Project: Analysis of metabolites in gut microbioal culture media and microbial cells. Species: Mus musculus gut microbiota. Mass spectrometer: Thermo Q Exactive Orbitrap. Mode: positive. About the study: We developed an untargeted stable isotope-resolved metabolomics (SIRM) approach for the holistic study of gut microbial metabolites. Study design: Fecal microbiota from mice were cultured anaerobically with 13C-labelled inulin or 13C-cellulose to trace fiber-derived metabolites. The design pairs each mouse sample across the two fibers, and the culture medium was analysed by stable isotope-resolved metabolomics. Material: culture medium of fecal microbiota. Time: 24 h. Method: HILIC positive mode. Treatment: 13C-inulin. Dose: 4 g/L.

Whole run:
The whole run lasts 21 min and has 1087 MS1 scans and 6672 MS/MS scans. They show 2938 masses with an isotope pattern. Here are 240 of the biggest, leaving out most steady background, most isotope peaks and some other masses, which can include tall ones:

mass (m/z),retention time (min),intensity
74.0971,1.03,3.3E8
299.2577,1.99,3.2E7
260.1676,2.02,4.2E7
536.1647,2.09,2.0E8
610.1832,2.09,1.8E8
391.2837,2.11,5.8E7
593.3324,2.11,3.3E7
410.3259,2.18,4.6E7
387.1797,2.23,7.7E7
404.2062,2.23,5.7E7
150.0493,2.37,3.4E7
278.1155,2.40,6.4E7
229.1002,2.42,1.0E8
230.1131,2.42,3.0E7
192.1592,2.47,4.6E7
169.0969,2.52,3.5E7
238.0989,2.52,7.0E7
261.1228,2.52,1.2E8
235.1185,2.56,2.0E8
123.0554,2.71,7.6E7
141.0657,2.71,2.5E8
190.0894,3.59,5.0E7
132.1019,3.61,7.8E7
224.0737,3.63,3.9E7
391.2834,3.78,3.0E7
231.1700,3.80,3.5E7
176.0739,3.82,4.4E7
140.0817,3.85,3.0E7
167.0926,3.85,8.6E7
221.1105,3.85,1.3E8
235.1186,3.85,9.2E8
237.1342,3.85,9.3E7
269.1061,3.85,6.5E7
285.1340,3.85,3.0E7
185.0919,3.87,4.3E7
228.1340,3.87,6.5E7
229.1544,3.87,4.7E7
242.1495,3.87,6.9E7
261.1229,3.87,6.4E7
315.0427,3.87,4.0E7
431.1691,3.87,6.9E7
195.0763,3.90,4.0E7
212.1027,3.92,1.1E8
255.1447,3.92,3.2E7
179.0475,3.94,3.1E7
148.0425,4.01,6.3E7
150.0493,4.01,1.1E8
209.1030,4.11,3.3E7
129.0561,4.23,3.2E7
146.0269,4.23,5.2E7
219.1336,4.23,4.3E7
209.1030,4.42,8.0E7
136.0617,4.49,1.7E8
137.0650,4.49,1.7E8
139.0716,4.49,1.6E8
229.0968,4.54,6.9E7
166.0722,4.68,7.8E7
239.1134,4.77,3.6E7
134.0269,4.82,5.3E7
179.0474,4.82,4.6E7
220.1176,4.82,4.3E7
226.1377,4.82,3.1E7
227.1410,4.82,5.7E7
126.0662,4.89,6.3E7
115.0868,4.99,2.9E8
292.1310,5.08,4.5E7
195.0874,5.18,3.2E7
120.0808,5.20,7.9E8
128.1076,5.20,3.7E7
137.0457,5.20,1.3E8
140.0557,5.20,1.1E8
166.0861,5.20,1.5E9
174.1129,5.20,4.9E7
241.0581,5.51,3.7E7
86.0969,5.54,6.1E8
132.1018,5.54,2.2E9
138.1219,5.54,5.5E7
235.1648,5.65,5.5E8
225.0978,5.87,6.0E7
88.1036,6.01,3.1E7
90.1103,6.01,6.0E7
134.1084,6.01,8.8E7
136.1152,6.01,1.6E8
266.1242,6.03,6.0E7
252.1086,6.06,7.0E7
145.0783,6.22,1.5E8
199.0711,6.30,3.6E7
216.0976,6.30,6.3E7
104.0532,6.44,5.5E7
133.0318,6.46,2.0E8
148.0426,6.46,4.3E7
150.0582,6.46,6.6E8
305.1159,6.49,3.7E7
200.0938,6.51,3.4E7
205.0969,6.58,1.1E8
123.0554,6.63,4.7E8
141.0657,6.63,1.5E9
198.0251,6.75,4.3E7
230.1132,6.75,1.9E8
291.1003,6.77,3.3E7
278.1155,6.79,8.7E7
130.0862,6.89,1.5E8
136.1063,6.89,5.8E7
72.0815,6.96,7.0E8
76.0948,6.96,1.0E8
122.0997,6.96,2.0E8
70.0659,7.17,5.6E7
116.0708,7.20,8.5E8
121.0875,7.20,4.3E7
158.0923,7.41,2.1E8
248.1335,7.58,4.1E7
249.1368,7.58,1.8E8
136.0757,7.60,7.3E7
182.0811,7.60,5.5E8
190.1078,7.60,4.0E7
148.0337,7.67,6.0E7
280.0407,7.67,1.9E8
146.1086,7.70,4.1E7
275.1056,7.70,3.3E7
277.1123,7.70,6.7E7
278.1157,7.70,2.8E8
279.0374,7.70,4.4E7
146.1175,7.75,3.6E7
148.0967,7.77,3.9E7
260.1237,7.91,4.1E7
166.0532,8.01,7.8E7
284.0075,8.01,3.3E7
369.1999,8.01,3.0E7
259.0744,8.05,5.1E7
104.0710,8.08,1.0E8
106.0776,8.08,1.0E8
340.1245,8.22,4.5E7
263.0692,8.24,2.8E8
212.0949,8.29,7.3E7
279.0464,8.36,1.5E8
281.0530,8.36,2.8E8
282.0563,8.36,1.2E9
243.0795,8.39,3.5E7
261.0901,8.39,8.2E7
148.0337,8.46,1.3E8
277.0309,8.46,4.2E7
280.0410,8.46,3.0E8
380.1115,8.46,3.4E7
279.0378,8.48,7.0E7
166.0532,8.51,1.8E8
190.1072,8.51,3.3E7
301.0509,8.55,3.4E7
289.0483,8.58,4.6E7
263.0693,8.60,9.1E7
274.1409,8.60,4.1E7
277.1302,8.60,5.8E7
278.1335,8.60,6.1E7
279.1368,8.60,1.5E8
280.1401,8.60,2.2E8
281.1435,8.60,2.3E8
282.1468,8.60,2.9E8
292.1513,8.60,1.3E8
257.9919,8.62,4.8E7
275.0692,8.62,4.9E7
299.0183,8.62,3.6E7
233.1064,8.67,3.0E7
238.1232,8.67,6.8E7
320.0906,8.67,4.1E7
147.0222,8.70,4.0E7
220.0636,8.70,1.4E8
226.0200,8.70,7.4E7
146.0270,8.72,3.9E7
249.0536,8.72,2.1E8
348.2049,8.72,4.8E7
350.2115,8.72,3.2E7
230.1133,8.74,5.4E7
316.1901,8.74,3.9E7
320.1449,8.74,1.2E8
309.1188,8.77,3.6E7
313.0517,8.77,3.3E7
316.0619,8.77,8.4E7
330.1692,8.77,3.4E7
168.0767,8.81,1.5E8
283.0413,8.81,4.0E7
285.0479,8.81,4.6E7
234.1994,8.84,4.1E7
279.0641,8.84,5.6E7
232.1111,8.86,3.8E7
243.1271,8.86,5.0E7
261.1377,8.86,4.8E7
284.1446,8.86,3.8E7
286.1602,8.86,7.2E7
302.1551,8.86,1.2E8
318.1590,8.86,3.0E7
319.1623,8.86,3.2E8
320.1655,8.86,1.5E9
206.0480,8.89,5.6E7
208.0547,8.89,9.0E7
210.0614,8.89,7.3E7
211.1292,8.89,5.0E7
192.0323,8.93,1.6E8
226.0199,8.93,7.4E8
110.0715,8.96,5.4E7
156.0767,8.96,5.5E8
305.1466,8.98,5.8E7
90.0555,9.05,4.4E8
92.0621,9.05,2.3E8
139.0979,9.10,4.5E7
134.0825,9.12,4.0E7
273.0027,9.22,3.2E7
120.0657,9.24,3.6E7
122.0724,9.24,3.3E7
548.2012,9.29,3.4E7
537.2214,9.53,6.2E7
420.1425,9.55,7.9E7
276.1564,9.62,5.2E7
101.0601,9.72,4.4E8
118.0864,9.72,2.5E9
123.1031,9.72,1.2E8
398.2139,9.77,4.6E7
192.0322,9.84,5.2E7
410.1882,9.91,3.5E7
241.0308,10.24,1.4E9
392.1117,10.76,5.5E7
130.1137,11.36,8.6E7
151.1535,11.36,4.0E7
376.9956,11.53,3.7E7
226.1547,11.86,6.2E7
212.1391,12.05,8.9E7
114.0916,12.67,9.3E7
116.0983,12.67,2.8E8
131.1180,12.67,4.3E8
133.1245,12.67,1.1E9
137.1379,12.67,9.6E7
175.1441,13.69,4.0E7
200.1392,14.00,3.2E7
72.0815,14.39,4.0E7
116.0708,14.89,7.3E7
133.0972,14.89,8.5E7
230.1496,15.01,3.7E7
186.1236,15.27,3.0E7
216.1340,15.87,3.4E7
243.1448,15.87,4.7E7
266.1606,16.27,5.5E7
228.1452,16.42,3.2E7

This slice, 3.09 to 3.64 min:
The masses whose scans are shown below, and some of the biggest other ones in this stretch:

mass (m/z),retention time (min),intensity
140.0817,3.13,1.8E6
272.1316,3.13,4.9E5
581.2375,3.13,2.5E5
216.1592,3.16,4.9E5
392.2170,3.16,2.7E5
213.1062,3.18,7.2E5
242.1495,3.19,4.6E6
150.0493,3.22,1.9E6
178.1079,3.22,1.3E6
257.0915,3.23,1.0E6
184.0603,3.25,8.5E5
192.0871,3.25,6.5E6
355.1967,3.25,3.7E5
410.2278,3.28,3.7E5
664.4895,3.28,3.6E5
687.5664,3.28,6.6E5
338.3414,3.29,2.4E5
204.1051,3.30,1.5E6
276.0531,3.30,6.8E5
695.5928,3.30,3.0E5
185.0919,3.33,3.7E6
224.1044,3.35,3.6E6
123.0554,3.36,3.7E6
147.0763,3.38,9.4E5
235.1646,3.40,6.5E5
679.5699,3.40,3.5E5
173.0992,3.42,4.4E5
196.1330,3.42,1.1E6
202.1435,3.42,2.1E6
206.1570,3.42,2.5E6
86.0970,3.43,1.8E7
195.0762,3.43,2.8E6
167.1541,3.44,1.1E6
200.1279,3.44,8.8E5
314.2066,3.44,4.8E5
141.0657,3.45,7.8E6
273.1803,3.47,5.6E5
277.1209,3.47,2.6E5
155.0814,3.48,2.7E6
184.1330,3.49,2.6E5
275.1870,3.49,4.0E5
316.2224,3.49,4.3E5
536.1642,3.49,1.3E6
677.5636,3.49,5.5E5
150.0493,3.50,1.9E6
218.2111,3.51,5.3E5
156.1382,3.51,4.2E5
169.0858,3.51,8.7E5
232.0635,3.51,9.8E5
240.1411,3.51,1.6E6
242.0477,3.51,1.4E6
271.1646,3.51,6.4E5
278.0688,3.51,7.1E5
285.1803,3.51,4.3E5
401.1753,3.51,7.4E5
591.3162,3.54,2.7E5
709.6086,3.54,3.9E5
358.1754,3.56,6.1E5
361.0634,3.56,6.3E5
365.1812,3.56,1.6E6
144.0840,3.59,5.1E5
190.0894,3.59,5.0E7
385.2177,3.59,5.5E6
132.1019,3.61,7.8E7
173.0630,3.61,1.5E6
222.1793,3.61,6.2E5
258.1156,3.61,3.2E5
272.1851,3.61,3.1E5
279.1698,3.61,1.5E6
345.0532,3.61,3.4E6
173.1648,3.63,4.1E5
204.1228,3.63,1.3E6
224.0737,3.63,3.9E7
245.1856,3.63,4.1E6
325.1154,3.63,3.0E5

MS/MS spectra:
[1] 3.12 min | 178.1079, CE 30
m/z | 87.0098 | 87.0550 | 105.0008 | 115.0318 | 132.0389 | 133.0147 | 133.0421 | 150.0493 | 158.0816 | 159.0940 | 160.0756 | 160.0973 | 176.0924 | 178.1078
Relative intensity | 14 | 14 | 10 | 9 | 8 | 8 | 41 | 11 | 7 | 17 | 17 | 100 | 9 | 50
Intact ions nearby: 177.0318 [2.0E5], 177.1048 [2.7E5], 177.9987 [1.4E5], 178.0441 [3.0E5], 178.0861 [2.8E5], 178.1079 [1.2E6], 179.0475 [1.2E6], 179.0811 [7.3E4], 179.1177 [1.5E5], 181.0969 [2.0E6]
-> Precursor loses H2O to 160.0973. By mass alone: 160.0973 C7H14NO3+. No confident formula. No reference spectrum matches.

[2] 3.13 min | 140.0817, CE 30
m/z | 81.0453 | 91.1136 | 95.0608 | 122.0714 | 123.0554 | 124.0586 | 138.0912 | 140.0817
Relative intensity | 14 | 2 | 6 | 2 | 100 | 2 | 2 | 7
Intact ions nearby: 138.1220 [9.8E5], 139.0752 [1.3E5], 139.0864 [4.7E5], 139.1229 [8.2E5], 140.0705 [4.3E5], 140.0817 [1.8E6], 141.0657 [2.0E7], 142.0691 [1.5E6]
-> C6H10N3O+; most likely C6H9N3O as [M+H]+. No structure assigned. (p = 0.91)

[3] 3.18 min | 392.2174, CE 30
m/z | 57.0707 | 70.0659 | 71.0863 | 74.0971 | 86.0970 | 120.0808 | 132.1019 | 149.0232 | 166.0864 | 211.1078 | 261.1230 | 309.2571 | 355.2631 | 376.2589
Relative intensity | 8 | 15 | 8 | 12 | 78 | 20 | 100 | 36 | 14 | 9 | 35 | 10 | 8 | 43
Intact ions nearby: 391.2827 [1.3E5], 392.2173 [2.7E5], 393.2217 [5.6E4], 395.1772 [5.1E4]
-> Ion formula probably C20H30N3O5+. This ion alone may not settle the call. (p = 0.77)

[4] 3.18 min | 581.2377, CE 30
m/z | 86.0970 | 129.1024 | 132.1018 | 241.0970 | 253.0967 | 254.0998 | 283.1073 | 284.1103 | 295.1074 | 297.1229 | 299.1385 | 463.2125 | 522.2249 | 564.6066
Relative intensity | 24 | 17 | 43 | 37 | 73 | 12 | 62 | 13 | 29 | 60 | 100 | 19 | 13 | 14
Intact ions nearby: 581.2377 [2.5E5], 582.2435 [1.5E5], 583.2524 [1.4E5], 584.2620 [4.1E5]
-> By mass alone: 86.0970 C5H12N+. Often a marker: 86.0970 (leucine or isoleucine immonium); isomers are possible. No confident formula. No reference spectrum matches.

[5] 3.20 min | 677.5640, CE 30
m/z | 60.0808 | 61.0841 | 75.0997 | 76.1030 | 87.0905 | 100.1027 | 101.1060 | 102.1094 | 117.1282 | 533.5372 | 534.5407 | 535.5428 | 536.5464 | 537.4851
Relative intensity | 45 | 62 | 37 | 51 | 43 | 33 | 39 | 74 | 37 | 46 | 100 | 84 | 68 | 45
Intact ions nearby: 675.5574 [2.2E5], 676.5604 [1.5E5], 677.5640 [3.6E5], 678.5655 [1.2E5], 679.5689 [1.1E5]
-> Precursor loses C2H8NO4P to 536.5464. By mass alone: 117.1282 C7H17O+, 60.0808 C3H10N+. No confident formula. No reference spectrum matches.

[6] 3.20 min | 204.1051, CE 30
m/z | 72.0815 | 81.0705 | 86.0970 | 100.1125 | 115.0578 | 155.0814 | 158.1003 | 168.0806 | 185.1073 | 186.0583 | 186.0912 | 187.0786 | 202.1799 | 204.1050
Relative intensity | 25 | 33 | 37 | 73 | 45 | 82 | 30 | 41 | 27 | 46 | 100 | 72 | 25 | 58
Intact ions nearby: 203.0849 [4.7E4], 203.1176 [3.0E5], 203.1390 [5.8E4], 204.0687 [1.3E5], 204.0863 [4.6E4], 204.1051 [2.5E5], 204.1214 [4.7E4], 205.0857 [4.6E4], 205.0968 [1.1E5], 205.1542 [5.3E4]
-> Precursor loses NH3 to 187.0786, CH2O2 to 158.1003. By mass alone: 100.1125 C6H14N+, 86.0970 C5H12N+, 81.0705 C6H9+, 72.0815 C4H10N+. Often a marker: 86.0970 (leucine or isoleucine immonium); isomers are possible. No confident formula. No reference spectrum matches.

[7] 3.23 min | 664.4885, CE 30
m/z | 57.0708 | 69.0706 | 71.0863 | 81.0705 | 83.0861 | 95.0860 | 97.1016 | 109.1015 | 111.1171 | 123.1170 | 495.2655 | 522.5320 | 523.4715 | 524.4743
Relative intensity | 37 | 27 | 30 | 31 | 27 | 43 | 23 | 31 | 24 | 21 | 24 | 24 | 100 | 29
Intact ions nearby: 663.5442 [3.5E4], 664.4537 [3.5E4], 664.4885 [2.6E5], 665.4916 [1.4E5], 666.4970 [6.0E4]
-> PE 30:0, C35H70NO8P, [M+H]+; phosphatidylethanolamine by its class-specific fragments. Only the total of carbons and double bonds is known.

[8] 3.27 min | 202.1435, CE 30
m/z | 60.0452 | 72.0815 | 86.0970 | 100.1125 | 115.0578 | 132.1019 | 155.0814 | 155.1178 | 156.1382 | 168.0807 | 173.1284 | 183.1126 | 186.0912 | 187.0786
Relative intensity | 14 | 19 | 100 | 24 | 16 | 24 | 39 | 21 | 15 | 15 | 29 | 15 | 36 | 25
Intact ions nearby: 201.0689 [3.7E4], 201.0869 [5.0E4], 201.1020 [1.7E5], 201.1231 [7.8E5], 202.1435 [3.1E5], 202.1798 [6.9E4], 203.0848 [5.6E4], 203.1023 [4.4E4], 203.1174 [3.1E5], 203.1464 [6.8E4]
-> The ion is C10H20NO3+. (p = 0.96). Class: Carboxylic acids and derivatives.
Ranked candidates for C10H19NO3 [M+H]+: 3-methyl-2-(2-methylpropanoylamino)pentanoic acid, CCC(C)C(NC(=O)C(C)C)C(=O)O 0.14; C4:0 N-Acyl Leucine, CCCC(=O)NC(CC(C)C)C(=O)O 0.06; none of these 0.80

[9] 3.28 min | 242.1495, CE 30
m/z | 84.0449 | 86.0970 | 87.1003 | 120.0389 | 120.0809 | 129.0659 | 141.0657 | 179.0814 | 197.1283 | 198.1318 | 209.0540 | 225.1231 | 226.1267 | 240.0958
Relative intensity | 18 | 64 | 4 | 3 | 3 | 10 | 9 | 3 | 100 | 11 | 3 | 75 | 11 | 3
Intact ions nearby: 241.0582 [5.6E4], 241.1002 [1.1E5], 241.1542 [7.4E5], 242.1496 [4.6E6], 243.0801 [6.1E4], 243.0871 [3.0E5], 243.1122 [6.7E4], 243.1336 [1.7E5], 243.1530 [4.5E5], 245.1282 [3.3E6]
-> Precursor loses NH3 to 225.1231, CH3NO to 197.1283. Tentatively CC(C)CC1NC(=O)C(CCC(N)=O)NC1=O or a related isomer (C11H19N3O3, [M+H]+). (p = 0.62) Class: Carboxylic acids and derivatives.

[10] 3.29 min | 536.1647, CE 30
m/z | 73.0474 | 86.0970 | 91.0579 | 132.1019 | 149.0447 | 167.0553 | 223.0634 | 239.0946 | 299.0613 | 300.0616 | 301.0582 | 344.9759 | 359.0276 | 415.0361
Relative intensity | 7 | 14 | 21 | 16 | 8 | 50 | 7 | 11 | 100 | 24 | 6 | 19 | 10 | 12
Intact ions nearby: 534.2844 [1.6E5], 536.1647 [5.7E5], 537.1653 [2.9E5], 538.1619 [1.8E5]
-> Likely siloxane background ion. (p = 0.95)

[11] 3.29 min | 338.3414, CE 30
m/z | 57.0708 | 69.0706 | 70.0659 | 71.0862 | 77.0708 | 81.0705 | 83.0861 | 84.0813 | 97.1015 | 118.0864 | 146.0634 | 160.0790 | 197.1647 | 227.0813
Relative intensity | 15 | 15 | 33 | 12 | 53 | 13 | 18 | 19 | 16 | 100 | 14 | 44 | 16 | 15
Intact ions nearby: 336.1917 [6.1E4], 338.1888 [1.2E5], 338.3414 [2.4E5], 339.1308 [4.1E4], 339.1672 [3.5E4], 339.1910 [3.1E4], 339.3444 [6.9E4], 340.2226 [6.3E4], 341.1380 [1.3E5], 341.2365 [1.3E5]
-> Ion formula probably C22H44NO+. This spectrum alone may not be enough to confirm it. Much of the strong signal is not assigned to this ion.

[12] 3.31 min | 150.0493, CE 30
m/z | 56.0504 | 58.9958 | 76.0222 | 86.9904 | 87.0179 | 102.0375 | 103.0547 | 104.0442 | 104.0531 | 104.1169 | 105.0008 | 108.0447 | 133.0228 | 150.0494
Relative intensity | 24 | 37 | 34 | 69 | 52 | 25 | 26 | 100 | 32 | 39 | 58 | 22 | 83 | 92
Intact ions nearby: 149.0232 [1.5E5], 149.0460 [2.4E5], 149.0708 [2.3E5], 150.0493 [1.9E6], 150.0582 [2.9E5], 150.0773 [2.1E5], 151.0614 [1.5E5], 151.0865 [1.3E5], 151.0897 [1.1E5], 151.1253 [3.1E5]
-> Precursor loses NH3 to 133.0228, CH2O2 to 104.0442. By mass alone: 103.0547 C8H7+. No confident formula. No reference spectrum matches.

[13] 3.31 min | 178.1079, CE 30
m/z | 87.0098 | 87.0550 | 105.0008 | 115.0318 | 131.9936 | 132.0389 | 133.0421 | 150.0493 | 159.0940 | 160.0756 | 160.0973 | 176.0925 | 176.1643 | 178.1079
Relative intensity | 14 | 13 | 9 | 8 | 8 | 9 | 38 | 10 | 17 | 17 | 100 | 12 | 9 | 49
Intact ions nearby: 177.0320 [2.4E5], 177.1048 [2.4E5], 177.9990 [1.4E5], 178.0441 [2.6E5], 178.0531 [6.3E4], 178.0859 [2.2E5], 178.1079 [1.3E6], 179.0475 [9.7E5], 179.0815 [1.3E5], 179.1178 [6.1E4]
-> Precursor loses H2O to 160.0973. By mass alone: 160.0973 C7H14NO3+. No confident formula. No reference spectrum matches.

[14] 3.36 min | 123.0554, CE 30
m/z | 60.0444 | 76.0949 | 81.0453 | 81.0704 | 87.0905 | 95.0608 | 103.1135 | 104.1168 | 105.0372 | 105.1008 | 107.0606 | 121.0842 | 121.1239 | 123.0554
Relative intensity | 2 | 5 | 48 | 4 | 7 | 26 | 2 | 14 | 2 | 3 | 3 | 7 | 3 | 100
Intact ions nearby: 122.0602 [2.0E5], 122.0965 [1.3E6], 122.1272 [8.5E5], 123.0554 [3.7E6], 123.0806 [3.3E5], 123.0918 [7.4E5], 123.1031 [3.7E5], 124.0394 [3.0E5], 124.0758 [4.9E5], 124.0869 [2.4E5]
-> Precursor loses CO to 95.0608, C2H2O to 81.0453. C6H7N2O+; most likely C6H6N2O as [M+H]+. No structure assigned. (p = 0.82)

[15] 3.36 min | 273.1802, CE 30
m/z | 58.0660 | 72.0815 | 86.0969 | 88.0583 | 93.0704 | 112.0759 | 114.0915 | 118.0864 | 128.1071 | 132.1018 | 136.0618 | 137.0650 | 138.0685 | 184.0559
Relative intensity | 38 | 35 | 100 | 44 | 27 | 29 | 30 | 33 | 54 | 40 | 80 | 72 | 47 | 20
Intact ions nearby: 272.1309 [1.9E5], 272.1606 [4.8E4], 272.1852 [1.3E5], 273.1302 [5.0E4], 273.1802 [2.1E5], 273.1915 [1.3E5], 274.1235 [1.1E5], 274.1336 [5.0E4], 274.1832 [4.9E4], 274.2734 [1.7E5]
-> C13H25N2O4+; most likely C13H24N2O4 as [M+H]+. No structure assigned. (p = 0.91) Class: Carboxylic acids and derivatives. This scan alone may not settle the call. The spectrum may be mixed.

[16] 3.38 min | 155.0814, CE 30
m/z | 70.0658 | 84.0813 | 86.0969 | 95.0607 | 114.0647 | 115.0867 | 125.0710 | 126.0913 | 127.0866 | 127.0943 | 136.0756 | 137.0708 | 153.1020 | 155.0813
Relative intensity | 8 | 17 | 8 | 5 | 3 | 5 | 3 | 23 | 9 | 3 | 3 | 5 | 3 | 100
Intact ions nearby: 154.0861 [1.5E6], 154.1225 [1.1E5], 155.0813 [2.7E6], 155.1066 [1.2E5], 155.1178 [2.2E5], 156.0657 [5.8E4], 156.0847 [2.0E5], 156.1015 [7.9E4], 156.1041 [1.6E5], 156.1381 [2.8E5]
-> Precursor loses H2O to 137.0708, CO to 127.0866, CH2O to 125.0710, C2H4O2 to 95.0607. C7H11N2O2+; most likely C7H10N2O2 as [M+H]+. No structure assigned. (p = 0.77)

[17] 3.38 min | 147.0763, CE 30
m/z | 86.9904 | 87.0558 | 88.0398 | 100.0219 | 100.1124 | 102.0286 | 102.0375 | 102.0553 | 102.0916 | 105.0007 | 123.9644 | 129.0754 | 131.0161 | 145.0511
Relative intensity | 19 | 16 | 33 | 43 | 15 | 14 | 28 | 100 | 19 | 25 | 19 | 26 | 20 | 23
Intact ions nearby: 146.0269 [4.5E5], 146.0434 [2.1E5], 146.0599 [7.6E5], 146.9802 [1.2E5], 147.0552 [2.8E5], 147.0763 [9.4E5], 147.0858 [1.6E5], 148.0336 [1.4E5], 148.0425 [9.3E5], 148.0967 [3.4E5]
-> Precursor loses CH3NO to 102.0553, C2H4O2 to 87.0558. C5H11N2O3+; most likely C5H10N2O3 as [M+H]+. No structure assigned.

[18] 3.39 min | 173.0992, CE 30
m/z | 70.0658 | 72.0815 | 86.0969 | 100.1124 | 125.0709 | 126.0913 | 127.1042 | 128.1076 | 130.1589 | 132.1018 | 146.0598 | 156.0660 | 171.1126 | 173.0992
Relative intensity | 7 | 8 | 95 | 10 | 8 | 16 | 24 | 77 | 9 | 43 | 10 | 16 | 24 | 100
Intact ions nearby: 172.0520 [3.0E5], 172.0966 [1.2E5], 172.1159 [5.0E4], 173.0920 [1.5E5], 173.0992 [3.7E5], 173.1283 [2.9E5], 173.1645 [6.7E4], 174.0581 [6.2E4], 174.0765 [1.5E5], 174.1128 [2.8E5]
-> By mass alone: 100.1124 C6H14N+. No confident formula. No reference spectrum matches. The spectrum may be mixed.

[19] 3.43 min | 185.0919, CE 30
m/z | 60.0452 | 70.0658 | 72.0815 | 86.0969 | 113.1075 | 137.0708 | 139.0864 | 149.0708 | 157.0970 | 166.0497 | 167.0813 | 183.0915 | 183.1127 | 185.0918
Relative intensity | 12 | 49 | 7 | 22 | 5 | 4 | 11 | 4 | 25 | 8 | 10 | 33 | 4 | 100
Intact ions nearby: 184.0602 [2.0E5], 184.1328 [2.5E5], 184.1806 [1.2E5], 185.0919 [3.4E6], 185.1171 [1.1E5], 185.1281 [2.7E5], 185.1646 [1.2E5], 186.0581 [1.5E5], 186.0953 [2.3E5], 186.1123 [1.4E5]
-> Precursor loses H2O to 167.0813, CO to 157.0970, CH2O2 to 139.0864. C8H13N2O3+; most likely C8H12N2O3 as [M+H]+. No structure assigned. (p = 0.81).
Ranked candidates for C8H12N2O3 [M+H]+: O=C1NC(CO)C(=O)N2CCCC12 0.32; O=C1C(CO)NC(=O)N2CCCC12 0.07; none of these 0.61

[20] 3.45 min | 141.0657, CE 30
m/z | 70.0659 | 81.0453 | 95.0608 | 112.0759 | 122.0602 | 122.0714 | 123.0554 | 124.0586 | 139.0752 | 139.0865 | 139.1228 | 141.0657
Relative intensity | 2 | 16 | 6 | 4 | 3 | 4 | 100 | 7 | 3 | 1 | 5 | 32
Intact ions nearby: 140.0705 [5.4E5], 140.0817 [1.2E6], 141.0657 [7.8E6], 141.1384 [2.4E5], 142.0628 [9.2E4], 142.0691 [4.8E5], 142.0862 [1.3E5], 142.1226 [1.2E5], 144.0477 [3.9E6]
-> Precursor loses H2O to 123.0554, C2H4O2 to 81.0453. [M+H]+ of C6H8N2O2; best candidate, uncertain: imidazole propionate, O=C(O)CCc1c[nH]cn1. (p = 0.52). Class: Azoles.
Ranked candidates for C6H8N2O2 [M+H]+: imidazole propionate, O=C(O)CCc1c[nH]cn1 0.52; 2-(1,2-dihydropyrazin-2-yl)acetic acid, O=C(O)CC1C=NC=CN1 0.05; none of these 0.43

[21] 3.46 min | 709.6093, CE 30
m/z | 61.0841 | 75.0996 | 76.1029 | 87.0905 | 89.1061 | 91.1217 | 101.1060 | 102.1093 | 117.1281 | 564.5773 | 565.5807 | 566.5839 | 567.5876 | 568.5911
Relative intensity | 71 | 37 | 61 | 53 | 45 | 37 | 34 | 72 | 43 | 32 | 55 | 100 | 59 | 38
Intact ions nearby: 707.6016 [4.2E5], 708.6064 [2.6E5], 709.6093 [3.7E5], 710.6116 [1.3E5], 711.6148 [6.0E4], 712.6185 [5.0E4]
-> Precursor loses C2H8NO4P to 568.5911. By mass alone: 117.1281 C7H17O+. No confident formula. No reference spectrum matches.

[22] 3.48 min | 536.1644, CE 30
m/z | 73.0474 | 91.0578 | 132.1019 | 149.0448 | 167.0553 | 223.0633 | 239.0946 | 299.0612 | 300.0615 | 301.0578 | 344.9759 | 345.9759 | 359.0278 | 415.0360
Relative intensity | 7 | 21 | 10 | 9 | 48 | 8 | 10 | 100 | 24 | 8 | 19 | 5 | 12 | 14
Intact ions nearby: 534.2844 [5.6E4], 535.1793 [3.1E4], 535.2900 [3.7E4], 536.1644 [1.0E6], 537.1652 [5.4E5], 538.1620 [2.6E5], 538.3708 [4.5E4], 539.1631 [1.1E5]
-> Likely siloxane background ion. (p = 0.95)

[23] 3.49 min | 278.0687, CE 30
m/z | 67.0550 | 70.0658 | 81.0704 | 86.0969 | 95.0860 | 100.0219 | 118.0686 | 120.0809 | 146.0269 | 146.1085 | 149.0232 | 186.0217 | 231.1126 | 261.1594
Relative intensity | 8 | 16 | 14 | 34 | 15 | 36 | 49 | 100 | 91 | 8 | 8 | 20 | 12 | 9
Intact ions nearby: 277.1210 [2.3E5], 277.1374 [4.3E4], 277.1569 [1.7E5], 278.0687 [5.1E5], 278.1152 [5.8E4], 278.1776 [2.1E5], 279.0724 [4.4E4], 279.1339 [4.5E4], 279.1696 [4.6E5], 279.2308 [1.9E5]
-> Precursor loses C5H8O4 to 146.0269. By mass alone: 120.0809 C8H10N+, 95.0860 C7H11+, 86.0969 C5H12N+, 81.0704 C6H9+, 70.0658 C4H8N+. Often a marker: 120.0809 (phenylalanine immonium), 86.0969 (leucine or isoleucine immonium), 70.0658 (proline immonium); isomers are possible. Candidate ion formulas, none certain: C10H16NO6S+ 0.78. Top candidate: [M+H]+ of C10H15NO6S. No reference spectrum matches.

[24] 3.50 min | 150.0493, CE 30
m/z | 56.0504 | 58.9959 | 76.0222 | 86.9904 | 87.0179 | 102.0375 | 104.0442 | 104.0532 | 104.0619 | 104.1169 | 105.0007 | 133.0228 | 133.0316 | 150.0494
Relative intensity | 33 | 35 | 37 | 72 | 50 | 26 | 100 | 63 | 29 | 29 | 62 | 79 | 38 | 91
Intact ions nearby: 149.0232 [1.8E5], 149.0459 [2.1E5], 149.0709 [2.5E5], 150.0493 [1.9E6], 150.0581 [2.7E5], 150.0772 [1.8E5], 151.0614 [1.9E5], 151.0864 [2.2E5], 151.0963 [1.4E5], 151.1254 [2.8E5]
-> Precursor loses NH3 to 133.0228, CH2O2 to 104.0442. No confident formula. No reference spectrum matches.

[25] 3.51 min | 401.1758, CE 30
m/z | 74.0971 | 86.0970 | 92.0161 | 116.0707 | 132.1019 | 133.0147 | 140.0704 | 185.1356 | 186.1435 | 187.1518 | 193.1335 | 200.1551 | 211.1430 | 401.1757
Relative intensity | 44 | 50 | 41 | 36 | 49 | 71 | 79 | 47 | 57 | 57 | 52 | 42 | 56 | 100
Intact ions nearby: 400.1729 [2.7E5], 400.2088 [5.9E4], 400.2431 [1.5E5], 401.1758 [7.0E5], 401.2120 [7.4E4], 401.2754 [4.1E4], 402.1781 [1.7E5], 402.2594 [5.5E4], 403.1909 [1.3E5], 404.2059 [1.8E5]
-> By mass alone: 116.0707 C5H10NO2+, 86.0970 C5H12N+, 74.0971 C4H12N+. Often a marker: 86.0970 (leucine or isoleucine immonium); isomers are possible. No confident formula. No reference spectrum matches.

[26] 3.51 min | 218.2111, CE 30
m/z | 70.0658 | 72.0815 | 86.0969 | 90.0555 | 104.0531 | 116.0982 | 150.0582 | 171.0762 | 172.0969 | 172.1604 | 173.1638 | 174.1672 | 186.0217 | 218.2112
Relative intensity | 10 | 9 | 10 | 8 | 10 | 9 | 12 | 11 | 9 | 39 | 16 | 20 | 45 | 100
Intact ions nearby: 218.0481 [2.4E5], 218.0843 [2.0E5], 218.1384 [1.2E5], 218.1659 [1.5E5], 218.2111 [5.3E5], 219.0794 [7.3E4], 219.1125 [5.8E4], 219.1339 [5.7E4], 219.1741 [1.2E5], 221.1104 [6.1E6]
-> The ion is C12H28NO2+. This scan alone may not settle the call. Much of the strong signal is not assigned to this ion. The spectrum may be mixed.

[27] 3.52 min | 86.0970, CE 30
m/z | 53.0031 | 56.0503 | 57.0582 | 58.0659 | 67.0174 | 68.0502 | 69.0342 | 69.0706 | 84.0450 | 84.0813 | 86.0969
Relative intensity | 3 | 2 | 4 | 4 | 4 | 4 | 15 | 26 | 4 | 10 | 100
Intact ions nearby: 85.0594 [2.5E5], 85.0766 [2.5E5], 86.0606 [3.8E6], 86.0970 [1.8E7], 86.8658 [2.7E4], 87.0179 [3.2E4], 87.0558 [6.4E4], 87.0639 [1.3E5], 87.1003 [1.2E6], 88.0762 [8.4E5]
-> Precursor loses NH3 to 69.0706, C2H4 to 58.0659. Ion formula probably C5H12N+.

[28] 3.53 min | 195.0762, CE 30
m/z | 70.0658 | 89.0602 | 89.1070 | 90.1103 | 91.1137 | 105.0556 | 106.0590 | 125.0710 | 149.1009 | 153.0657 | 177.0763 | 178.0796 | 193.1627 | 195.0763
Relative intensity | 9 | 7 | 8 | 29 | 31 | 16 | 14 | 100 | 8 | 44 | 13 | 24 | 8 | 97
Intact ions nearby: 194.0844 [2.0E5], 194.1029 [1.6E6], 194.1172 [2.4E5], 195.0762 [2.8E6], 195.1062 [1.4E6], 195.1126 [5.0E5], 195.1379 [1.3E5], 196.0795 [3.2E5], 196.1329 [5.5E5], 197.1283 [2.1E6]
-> Precursor loses C2H2O to 153.0657. Ion formula probably C9H11N2O3+. (p = 0.77)

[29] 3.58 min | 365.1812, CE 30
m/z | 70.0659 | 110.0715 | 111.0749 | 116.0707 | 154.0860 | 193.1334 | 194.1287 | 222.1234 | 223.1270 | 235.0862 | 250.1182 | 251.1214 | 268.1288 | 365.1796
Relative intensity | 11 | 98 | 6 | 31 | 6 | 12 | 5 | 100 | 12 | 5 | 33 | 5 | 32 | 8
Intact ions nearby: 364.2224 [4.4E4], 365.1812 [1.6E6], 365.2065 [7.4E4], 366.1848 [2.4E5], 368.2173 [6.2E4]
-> C17H25N4O5+; most likely C17H24N4O5 as [M+H]+. No structure assigned. (p = 0.93) Class: Carboxylic acids and derivatives.

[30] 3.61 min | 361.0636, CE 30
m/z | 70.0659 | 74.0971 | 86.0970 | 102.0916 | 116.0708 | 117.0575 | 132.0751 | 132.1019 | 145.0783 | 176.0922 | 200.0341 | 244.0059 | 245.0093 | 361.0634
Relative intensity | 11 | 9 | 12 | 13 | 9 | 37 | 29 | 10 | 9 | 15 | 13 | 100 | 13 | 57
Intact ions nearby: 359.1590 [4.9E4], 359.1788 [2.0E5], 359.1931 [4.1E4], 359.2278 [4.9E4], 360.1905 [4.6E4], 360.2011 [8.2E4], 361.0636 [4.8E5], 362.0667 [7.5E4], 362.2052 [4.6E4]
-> By mass alone: 116.0708 C5H10NO2+, 102.0916 C5H12NO+, 86.0970 C5H12N+, 74.0971 C4H12N+, 70.0659 C4H8N+. Candidate ion formulas, none certain: C9H18N2O11P+ 0.11. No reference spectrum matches.

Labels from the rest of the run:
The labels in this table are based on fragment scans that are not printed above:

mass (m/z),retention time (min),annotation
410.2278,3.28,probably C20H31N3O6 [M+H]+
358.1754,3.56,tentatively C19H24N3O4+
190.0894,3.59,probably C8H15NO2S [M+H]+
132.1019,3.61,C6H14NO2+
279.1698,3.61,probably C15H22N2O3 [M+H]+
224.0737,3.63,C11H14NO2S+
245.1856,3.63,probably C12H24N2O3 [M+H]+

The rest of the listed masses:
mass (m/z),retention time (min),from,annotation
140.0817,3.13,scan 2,probably C6H9N3O [M+H]+
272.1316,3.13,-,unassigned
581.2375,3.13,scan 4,unassigned
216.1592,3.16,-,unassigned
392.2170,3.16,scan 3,tentatively C20H30N3O5+
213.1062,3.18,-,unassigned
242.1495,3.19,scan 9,"tentatively CC(C)CC1NC(=O)C(CCC(N)=O)NC1=O or an isomer, C11H19N3O3 [M+H]+"
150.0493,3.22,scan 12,unassigned
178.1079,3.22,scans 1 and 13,unassigned
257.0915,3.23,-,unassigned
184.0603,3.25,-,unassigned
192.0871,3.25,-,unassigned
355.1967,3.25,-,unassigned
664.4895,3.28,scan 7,"PE 30:0, C35H70NO8P [M+H]+"
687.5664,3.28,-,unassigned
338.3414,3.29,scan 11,tentatively C22H44NO+ (the spectrum may be mixed)
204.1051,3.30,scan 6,unassigned
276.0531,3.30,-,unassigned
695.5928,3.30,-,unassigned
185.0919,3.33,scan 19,probably C8H12N2O3 [M+H]+
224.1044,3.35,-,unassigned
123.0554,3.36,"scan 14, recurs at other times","probably C6H6N2O [M+H]+ (perhaps background, or a peak's tail)"
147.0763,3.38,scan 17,probably C5H10N2O3 [M+H]+
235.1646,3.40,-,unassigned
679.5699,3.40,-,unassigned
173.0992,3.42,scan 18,unassigned
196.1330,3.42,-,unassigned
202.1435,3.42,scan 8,C10H20NO3+
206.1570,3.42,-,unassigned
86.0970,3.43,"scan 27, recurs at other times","tentatively C5H12N+ (perhaps background, or a peak's tail)"
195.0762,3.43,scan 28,tentatively C9H11N2O3+
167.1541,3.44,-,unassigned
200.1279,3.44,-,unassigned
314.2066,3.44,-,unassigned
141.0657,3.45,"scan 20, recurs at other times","tentatively imidazole propionate, C6H8N2O2 [M+H]+ (perhaps background, or a peak's tail)"
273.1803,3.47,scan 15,probably C13H24N2O4 [M+H]+ (the spectrum may be mixed)
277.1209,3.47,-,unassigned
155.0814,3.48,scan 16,probably C7H10N2O2 [M+H]+
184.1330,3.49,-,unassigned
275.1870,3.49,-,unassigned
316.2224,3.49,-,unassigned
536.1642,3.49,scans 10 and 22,probably a siloxane background ion
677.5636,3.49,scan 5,unassigned
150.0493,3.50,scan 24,unassigned
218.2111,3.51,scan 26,probably C12H28NO2+ (the spectrum may be mixed)
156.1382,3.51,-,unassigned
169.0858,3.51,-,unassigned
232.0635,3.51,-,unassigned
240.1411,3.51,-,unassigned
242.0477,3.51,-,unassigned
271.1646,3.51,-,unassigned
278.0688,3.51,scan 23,unassigned
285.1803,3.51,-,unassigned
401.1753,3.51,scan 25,unassigned
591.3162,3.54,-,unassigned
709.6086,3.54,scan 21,unassigned
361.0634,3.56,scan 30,unassigned
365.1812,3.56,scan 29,probably C17H24N4O5 [M+H]+
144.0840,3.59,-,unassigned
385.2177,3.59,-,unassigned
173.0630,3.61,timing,probably [M+H-NH3]+ of the molecule that gives 190.0894 (C8H15NO2S)
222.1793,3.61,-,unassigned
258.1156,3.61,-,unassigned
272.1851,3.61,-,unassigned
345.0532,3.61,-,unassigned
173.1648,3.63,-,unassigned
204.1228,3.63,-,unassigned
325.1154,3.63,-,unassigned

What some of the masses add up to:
- At 3.59 min, 2 masses probably come from one molecule, C8H15NO2S: 190.0894 [M+H]+ and 173.0630 [M+H-NH3]+.